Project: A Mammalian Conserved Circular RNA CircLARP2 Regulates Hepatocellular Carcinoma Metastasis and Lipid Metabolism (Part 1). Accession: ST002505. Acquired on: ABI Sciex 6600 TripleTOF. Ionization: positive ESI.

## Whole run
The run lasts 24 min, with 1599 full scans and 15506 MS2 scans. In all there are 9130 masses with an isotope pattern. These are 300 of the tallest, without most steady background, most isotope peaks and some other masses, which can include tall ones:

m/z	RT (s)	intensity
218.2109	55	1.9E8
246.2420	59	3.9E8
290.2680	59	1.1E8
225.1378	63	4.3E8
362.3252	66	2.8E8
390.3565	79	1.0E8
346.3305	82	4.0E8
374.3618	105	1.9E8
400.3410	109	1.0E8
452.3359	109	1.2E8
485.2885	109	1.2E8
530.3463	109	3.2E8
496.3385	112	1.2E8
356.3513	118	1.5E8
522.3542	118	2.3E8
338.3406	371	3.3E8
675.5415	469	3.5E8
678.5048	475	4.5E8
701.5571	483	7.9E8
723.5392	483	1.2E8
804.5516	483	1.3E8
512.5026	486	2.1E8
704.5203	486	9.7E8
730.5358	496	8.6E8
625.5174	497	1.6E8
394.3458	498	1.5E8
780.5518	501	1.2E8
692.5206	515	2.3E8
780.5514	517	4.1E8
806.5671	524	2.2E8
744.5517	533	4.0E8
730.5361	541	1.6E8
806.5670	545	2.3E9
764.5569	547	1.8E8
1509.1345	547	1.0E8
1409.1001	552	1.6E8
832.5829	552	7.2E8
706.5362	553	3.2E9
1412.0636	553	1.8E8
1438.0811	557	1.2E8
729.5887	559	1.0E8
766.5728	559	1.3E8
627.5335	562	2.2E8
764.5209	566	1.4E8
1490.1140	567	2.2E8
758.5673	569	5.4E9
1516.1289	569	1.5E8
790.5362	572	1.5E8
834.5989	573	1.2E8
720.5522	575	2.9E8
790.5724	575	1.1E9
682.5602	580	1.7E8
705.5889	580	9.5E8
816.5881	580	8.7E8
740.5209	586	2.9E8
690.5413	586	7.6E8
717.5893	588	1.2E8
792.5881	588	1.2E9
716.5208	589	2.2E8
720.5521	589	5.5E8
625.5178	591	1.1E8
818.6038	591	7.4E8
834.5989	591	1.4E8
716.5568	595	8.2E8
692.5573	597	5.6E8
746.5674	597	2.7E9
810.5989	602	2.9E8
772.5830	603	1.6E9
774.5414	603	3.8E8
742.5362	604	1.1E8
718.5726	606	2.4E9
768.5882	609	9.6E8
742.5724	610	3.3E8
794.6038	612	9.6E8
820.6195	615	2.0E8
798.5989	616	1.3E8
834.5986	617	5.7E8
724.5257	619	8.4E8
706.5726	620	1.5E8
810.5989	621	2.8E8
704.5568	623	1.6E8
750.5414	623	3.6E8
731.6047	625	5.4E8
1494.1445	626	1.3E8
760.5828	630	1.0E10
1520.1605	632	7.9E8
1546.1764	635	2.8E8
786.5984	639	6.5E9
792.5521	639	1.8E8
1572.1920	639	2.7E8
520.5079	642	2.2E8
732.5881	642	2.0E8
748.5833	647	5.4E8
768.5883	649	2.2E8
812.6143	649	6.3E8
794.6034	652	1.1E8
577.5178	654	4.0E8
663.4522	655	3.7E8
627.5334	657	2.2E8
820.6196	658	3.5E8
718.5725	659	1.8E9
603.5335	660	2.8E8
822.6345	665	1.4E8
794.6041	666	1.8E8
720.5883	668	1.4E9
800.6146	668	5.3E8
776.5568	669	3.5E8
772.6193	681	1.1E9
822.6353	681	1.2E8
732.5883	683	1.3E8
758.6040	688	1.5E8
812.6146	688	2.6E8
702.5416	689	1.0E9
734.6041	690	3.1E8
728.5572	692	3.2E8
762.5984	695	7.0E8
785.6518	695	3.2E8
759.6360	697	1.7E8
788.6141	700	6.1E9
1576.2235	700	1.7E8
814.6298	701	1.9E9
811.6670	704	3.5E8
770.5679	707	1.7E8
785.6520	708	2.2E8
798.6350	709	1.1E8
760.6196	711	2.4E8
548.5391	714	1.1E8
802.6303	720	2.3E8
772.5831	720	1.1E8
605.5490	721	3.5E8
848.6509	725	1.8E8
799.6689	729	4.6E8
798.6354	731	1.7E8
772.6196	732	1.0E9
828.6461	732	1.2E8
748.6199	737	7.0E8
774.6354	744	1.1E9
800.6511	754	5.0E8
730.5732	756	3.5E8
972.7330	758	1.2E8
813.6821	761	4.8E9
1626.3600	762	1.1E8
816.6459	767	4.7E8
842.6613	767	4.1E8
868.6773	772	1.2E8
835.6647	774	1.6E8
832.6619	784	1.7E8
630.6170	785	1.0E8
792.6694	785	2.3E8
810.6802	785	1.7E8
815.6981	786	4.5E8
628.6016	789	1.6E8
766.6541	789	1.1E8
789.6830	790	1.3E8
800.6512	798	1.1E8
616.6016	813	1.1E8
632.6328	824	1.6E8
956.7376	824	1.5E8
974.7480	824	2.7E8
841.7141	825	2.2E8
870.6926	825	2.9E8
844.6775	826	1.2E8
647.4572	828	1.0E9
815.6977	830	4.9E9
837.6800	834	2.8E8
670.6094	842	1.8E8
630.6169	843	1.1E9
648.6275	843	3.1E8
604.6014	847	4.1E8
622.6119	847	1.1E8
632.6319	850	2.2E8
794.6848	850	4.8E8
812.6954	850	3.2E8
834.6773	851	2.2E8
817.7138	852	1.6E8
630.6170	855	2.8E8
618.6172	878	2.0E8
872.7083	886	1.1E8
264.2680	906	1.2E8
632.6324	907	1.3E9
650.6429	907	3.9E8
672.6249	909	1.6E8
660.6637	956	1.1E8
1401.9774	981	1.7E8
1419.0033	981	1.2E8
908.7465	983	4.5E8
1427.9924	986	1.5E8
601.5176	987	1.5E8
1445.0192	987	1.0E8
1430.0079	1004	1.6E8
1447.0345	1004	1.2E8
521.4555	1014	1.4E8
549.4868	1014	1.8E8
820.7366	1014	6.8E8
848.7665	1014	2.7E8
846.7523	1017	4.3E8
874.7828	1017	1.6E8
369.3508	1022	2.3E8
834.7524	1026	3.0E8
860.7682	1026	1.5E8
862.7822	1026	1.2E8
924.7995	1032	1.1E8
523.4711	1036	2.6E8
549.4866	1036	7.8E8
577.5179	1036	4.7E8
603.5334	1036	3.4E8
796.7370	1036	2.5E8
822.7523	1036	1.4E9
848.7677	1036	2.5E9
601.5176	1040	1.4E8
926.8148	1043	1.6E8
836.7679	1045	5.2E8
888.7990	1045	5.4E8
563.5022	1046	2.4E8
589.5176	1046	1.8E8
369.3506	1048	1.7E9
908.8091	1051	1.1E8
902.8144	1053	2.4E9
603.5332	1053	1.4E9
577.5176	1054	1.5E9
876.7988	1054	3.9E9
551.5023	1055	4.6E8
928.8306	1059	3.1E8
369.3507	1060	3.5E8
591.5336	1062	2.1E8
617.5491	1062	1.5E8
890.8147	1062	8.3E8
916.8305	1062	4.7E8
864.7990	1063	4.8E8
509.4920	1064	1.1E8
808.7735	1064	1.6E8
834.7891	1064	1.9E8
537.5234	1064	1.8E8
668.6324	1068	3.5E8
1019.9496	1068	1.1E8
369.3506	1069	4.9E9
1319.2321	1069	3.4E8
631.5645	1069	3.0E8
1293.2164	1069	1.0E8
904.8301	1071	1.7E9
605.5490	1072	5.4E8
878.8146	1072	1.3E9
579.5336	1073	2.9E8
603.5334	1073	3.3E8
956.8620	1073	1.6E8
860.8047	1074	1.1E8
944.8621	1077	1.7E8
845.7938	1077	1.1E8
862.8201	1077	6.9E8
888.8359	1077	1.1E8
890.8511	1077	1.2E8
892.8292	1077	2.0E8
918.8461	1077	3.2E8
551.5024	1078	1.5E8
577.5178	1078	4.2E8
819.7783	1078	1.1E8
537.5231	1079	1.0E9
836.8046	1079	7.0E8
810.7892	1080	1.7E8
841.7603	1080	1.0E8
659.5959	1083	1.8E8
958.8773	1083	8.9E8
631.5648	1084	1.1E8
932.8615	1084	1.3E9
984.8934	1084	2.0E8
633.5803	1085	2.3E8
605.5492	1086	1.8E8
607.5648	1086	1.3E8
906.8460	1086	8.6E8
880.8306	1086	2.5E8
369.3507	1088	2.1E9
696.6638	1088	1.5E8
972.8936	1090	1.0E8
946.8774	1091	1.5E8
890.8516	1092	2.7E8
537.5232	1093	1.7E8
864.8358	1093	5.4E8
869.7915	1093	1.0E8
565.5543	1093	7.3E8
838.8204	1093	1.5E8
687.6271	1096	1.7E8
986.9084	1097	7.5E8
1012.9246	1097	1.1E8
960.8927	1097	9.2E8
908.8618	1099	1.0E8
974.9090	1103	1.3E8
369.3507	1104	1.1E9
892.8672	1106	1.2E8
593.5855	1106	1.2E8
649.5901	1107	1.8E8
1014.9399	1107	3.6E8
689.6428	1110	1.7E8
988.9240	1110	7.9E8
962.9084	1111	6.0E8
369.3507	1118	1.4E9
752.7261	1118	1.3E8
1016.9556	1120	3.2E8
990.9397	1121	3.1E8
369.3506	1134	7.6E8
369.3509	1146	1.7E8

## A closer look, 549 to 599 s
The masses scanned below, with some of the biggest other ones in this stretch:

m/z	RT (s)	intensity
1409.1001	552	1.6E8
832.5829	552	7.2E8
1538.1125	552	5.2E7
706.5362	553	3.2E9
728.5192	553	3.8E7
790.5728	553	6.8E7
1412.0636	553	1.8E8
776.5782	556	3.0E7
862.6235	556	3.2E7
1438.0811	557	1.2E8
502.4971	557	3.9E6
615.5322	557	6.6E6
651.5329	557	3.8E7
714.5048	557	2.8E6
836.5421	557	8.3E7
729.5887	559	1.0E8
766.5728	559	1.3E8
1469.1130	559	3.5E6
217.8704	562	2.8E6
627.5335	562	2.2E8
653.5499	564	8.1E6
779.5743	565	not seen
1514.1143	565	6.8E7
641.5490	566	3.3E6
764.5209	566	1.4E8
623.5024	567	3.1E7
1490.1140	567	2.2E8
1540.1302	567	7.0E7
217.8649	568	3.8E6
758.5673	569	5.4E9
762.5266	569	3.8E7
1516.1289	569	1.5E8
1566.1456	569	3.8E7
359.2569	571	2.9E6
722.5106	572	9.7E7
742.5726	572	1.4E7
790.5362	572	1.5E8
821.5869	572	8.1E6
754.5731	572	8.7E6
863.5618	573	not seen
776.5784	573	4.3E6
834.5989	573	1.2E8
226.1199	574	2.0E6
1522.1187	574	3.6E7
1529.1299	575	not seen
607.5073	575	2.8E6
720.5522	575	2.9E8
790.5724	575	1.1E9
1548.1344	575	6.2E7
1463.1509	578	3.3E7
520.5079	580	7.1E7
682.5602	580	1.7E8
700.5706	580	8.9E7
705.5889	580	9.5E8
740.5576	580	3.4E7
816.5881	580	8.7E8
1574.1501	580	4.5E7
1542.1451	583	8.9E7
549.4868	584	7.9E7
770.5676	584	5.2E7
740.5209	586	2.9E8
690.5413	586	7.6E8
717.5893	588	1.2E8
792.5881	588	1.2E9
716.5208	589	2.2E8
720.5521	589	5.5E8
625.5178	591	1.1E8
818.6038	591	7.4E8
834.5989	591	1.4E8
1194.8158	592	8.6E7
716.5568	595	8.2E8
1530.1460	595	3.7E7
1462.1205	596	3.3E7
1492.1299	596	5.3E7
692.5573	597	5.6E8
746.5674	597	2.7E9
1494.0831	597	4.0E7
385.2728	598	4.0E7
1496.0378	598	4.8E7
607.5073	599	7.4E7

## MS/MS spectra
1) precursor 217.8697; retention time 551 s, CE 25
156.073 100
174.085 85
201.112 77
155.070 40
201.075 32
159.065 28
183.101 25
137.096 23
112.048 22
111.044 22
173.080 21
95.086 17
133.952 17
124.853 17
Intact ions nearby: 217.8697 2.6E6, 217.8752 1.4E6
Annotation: Not annotated.

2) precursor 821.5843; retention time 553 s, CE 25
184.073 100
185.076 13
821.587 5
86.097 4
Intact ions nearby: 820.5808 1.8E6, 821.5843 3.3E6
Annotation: Ion formula probably C47H83NO8P+.

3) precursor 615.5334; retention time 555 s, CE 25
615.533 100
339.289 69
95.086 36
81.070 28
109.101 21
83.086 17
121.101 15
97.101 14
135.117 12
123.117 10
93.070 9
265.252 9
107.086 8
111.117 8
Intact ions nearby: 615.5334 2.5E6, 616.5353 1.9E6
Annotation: Ion C40H71O4+, likely [M+H-H2O]+ of C40H72O5; structure open. Estimated probability 0.86.
Fragment ions: 81.070 C6H9+ | 83.086 C6H11+ | 93.070 C7H9+ | 95.086 C7H11+ | 97.101 C7H13+ | 107.086 C8H11+ | 109.101 C8H13+ | 111.117 C8H15+ | 121.101 C9H13+ | 123.117 C9H15+ | 135.117 C10H15+ | 265.252 C18H33O+ | 339.289 C21H39O3+ | 615.533 C40H71O4+ (precursor)

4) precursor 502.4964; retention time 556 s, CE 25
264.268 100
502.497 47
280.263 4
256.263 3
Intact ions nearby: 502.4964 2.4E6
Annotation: Likely the lipid Cer 34:1;O2 (C34H67NO3, [M+H-2H2O]+). Estimated probability 0.83.
Fragment ions: 264.268 C18H34N+ | 280.263 C18H34NO+ | 502.497 C34H64NO+ (precursor)

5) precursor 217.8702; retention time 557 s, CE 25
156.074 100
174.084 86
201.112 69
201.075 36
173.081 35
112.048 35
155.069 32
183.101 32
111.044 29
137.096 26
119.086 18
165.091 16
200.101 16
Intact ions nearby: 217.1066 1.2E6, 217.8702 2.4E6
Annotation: No confident match or formula.

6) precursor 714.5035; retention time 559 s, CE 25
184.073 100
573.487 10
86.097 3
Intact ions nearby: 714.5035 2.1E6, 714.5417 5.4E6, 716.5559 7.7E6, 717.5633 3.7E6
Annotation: Ion formula probably C39H73NO8P+. Estimated probability 0.88. Likely class: Glycerophospholipids. The spectrum may be mixed.
Fragment ions: 184.073 C5H15NO4P+ | 573.487 C37H65O4+

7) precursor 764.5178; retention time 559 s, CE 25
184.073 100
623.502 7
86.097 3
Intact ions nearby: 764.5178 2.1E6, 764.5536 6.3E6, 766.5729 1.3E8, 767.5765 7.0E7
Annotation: Ion formula probably C43H75NO8P+. Estimated probability 0.84. Likely class: Glycerophospholipids. The spectrum may be mixed.
Fragment ions: 184.073 C5H15NO4P+

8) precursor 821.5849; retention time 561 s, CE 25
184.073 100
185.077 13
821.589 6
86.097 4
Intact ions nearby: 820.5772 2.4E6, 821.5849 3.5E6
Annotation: Ion formula probably C47H83NO8P+.

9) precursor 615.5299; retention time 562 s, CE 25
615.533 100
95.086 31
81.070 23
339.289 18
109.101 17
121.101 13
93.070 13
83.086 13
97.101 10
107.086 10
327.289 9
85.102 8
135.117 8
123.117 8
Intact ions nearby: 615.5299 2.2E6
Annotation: Low-mass fragments fit 135.117 C10H15+, 123.117 C9H15+, 121.101 C9H13+, 109.101 C8H13+, 107.086 C8H11+, 97.101 C7H13+, 95.086 C7H11+, 93.070 C7H9+, 85.102 C6H13+, 83.086 C6H11+, 81.070 C6H9+.

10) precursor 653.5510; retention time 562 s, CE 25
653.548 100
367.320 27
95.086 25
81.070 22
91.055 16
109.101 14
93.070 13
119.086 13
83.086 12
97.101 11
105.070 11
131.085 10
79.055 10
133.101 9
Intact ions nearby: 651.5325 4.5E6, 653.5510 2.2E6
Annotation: Ion formula probably C43H73O4+. Estimated probability 0.88.
Fragment ions: 79.055 C6H7+ | 81.070 C6H9+ | 83.086 C6H11+ | 91.055 C7H7+ | 93.070 C7H9+ | 95.086 C7H11+ | 97.101 C7H13+ | 105.070 C8H9+ | 109.101 C8H13+ | 119.086 C9H11+ | 131.085 C10H11+ | 133.101 C10H13+ | 367.320 C23H43O3+ | 653.548 C43H73O4+ (precursor)

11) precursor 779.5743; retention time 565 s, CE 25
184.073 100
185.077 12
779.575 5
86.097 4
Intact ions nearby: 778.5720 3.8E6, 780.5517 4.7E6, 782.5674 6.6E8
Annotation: Ion formula probably C45H81NO7P+.

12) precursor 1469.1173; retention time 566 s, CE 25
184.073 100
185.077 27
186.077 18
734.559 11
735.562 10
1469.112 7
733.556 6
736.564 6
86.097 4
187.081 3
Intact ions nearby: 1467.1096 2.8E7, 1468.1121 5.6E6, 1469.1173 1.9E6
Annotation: Ion formula probably C80H160NO17P2+. Estimated probability 0.50.
Fragment ions: 184.073 C5H15NO4P+ | 1469.112 C80H160NO17P2+ (precursor)

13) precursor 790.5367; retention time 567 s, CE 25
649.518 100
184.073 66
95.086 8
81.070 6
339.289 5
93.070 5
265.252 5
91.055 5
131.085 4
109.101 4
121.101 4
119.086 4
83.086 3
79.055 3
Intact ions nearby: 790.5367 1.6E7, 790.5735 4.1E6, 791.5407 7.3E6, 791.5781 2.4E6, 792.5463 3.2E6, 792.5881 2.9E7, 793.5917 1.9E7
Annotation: The ion is C45H77NO8P+.

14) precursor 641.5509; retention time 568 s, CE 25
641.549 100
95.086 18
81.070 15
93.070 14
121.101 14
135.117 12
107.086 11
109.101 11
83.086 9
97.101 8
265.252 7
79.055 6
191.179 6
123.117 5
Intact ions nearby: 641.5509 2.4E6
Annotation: Ion formula probably C42H73O4+.
Fragment ions: 79.055 C6H7+ | 81.070 C6H9+ | 83.086 C6H11+ | 93.070 C7H9+ | 95.086 C7H11+ | 97.101 C7H13+ | 107.086 C8H11+ | 109.101 C8H13+ | 121.101 C9H13+ | 123.117 C9H15+ | 135.117 C10H15+ | 191.179 C14H23+ | 265.252 C18H33O+ | 641.549 C42H73O4+ (precursor)

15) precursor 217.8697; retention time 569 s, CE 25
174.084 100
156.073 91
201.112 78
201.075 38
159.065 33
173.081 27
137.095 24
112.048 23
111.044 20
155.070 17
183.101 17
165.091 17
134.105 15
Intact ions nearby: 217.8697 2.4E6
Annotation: No confident match or formula.

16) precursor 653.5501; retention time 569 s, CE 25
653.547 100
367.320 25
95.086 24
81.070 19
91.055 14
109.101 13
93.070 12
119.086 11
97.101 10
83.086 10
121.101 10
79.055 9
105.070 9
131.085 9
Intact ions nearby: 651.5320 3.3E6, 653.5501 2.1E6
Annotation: Ion formula probably C43H73O4+. Estimated probability 0.88.
Fragment ions: 79.055 C6H7+ | 81.070 C6H9+ | 83.086 C6H11+ | 91.055 C7H7+ | 93.070 C7H9+ | 95.086 C7H11+ | 97.101 C7H13+ | 105.070 C8H9+ | 109.101 C8H13+ | 119.086 C9H11+ | 121.101 C9H13+ | 131.085 C10H11+ | 367.320 C23H43O3+ | 653.547 C43H73O4+ (precursor)

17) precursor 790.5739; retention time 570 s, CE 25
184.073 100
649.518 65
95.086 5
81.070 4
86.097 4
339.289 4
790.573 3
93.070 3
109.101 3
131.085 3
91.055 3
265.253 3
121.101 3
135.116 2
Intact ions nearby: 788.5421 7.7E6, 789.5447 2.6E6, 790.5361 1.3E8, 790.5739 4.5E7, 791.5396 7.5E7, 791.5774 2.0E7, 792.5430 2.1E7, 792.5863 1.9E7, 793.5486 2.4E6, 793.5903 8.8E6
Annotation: Likely the lipid PC O-38:7 (C46H80NO7P, [M+H]+). This scan alone may not settle the call. Estimated probability 0.86. The spectrum may be mixed.
Fragment ions: 81.070 C6H9+ | 86.097 C5H12N+ | 95.086 C7H11+ | 184.073 C5H15NO4P+ | 790.573 C46H81NO7P+ (precursor)

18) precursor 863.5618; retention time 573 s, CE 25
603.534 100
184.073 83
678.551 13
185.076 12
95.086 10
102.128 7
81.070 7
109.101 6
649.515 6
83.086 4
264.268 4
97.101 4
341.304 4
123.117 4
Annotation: Low-mass fragments fit 109.101 C8H13+, 102.128 C6H16N+, 95.086 C7H11+, 81.070 C6H9+.

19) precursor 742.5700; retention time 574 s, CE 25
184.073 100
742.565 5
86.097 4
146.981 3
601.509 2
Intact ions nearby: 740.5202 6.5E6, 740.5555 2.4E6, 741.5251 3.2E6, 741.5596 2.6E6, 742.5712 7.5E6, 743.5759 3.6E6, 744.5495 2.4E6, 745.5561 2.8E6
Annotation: Ion C42H81NO7P+, likely [M+H]+ of C42H80NO7P; structure open. Estimated probability 0.83.
Fragment ions: 86.097 C5H12N+ | 184.073 C5H15NO4P+

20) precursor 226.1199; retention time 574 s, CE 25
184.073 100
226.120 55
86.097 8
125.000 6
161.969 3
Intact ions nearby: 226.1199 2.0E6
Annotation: Mass differences fit C3H6 to 184.073. Candidate ion formulas, none certain: C8H21NO4P+ 0.71. Assuming C8H21NO4P+: fragment formulas: 184.073 C5H15NO4P+, 125.000 C2H6O4P+, 86.097 C5H12N+.

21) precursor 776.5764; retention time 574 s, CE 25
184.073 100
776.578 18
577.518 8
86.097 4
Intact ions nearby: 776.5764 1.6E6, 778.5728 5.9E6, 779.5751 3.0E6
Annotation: Ion C42H83NO9P+, likely [M]+ of C42H83NO9P; structure open. Estimated probability 0.81.
Fragment ions: 184.073 C5H15NO4P+ | 577.518 C37H69O4+ | 776.578 C42H83NO9P+ (precursor)

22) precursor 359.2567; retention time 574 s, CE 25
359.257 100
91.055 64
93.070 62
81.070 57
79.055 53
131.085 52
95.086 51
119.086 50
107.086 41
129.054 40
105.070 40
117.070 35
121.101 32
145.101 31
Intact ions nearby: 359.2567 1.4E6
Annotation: The ion is C23H35O3+. Estimated probability 1.00.
Fragment ions: 79.055 C6H7+ | 81.070 C6H9+ | 91.055 C7H7+ | 93.070 C7H9+ | 95.086 C7H11+ | 105.070 C8H9+ | 107.086 C8H11+ | 117.070 C9H9+ | 119.086 C9H11+ | 121.101 C9H13+ | 129.054 C6H9O3+ | 131.085 C10H11+ | 145.101 C11H13+ | 359.257 C23H35O3+ (precursor)

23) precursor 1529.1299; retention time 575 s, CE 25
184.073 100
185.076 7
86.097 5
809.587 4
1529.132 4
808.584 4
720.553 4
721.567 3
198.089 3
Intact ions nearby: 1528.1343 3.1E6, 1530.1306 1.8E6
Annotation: Likely the lipid PC 34:3 (C42H78NO8P, [2M+NH4]+). This ion alone may not settle the call. Estimated probability 0.82.
Fragment ions: 86.097 C5H12N+ | 184.073 C5H15NO4P+ | 1529.132 C84H160N3O16P2+ (precursor)

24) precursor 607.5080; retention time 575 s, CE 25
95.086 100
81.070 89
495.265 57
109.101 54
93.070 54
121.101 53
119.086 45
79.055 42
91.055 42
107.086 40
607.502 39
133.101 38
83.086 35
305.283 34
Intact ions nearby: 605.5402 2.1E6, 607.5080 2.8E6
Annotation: Low-mass fragments fit 133.101 C10H13+, 121.101 C9H13+, 119.086 C9H11+, 109.101 C8H13+, 107.086 C8H11+, 95.086 C7H11+, 93.070 C7H9+, 91.055 C7H7+, 83.086 C6H11+, 81.070 C6H9+, 79.055 C6H7+. Possible markers: 91.055 (benzyl or tropylium).

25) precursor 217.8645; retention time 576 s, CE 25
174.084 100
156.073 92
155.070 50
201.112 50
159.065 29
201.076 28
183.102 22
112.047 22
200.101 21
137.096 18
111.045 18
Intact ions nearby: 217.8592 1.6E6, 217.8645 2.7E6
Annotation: Unassigned.

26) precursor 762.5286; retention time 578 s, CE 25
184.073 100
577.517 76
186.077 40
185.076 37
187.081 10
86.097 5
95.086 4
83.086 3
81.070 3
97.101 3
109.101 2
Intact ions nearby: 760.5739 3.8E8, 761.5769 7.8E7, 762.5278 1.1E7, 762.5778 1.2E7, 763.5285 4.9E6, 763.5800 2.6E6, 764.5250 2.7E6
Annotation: [M+H]+ of PS 34:1, C40H76NO10P. The spectrum may be mixed.

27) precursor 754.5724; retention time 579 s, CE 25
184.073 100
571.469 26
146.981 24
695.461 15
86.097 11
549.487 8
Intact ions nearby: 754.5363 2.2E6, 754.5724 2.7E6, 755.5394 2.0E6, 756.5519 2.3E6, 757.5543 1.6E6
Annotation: Ion formula probably C43H81NO7P+. Estimated probability 0.66.
Fragment ions: 86.097 C5H12N+ | 184.073 C5H15NO4P+ | 549.487 C35H65O4+

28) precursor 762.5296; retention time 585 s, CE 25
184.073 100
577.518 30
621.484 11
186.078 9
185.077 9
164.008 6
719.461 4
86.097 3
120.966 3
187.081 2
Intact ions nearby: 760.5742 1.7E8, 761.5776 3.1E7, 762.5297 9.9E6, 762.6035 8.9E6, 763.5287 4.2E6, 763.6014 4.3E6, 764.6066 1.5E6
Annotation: Ion C40H77NO10P+, likely [M+H]+ of C40H76NO10P; structure open. Estimated probability 0.95.
Fragment ions: 184.073 C5H15NO4P+ | 577.518 C37H69O4+ | 621.484 C34H70O7P+

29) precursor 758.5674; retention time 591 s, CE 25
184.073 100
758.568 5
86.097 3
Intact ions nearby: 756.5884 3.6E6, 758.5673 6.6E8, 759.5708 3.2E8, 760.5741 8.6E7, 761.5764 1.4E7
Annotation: [M+H]+ of PC 34:2, C42H80NO8P. Estimated probability 0.99.
Fragment ions: 184.073 C5H15NO4P+ | 758.568 C42H81NO8P+ (precursor)

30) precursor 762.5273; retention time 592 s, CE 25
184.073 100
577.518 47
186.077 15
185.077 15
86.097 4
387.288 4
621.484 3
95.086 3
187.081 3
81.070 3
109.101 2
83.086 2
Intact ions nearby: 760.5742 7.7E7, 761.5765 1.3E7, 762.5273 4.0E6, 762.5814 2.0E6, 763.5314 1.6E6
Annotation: PS 34:1, C40H76NO10P, [M+H]+; phosphatidylserine by its class-specific fragments.
Fragment ions: 577.518 C37H69O4+

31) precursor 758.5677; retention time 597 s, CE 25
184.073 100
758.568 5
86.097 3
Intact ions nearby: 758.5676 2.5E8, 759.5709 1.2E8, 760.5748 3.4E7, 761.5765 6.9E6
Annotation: [M+H]+ of PC 34:2, C42H80NO8P. Estimated probability 0.99.
Fragment ions: 184.073 C5H15NO4P+ | 758.568 C42H81NO8P+ (precursor)

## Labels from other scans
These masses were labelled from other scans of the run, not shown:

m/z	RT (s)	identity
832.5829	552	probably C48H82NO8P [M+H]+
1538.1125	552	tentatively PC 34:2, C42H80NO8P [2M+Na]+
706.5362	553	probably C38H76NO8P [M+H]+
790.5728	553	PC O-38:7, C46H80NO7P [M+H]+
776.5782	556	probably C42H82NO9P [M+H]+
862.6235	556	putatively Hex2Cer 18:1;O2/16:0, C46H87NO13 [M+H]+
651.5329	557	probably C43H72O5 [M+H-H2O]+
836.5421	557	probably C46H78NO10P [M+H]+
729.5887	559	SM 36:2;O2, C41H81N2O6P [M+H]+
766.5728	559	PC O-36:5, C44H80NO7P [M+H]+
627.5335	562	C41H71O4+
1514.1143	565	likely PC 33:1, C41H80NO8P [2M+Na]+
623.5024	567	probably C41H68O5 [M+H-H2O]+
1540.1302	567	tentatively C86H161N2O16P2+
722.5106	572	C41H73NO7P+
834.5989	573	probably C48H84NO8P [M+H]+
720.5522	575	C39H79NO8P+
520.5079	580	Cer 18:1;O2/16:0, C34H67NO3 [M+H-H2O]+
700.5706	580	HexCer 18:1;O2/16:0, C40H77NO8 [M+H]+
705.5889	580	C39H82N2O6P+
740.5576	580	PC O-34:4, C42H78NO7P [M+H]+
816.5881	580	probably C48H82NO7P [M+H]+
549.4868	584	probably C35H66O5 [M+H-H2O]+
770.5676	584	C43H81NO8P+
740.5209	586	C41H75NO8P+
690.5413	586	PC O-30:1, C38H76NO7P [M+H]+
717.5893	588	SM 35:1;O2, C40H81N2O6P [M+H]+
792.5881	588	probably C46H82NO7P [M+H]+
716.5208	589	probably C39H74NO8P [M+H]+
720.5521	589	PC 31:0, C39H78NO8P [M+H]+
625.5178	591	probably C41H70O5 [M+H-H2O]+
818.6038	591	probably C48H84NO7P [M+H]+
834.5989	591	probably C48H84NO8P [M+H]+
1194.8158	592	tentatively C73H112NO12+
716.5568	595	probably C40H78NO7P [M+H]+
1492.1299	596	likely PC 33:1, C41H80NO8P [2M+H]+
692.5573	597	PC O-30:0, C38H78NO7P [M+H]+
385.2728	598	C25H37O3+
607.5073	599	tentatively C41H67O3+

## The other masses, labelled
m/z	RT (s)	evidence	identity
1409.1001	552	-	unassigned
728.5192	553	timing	probably [M+Na]+ of the molecule that gives 706.5362 (C38H76NO8P)
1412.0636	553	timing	probably [2M+H]+ of the molecule that gives 706.5362 (C38H76NO8P)
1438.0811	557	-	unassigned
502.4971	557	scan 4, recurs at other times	likely Cer 34:1;O2, C34H67NO3 [M+H-2H2O]+ (perhaps background, or a peak's tail)
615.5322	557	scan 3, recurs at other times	probably C40H72O5 [M+H-H2O]+ (perhaps background, or a peak's tail)
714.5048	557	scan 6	tentatively C39H73NO8P+ (the spectrum may be mixed)
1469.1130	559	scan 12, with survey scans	probably an isotope peak of 1464.0979, and not the ion that its scan alone suggests
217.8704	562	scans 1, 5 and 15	unassigned
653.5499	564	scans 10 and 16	tentatively C43H73O4+
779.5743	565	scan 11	perhaps an isotope peak of C45H81NO7P+ (not in the survey scan, so doubtful)
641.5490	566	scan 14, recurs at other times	tentatively C42H73O4+ (perhaps background, or a peak's tail)
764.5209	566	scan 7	tentatively C43H75NO8P+ (the spectrum may be mixed)
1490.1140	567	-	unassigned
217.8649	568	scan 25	unassigned
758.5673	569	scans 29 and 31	PC 34:2, C42H80NO8P [M+H]+
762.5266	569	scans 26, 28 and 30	likely PS 34:1, C40H76NO10P [M+H]+ (the spectrum may be mixed)
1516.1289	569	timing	probably [2M+H]+ of the molecule that gives 758.5673 (PC 34:2)
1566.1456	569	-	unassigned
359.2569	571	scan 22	C23H35O3+
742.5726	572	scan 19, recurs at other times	probably C42H80NO7P [M+H]+ (perhaps background, or a peak's tail)
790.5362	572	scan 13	probably C45H77NO8P+
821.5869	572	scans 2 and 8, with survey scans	probably an isotope peak of 820.5828
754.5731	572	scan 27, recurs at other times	tentatively C43H81NO7P+ (perhaps background, or a peak's tail)
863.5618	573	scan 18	unassigned
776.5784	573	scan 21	probably C42H83NO9P [M]+
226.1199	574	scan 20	unassigned
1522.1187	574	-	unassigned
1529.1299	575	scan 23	likely PC 34:3, C42H78NO8P [2M+NH4]+ (not in the survey scan, so doubtful)
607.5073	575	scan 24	unassigned
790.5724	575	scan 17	likely PC O-38:7, C46H80NO7P [M+H]+ (the spectrum may be mixed)
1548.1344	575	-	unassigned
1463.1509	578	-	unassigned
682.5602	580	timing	probably [M+H-H2O]+ of the molecule that gives 700.5706 (HexCer 18:1;O2/16:0)
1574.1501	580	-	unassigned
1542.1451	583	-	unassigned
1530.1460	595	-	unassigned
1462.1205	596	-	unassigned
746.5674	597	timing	probably [M+H]+ of the molecule that gives 1492.1299 (likely PC 33:1)
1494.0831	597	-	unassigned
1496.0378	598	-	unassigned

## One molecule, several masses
- At 553 s, 3 masses probably come from one molecule, C38H76NO8P: 706.5362 [M+H]+, 728.5192 [M+Na]+ and 1412.0636 [2M+H]+.
- At 569 s, 2 masses probably come from one molecule, PC 34:2 (C42H80NO8P): 758.5673 [M+H]+ and 1516.1289 [2M+H]+.
- At 580 s, 2 masses probably come from one molecule, HexCer 18:1;O2/16:0 (C40H77NO8): 700.5706 [M+H]+ and 682.5602 [M+H-H2O]+.
- At 596 s, 2 masses probably come from one molecule, likely PC 33:1 (C41H80NO8P): 1492.1299 [2M+H]+ and 746.5674 [M+H]+.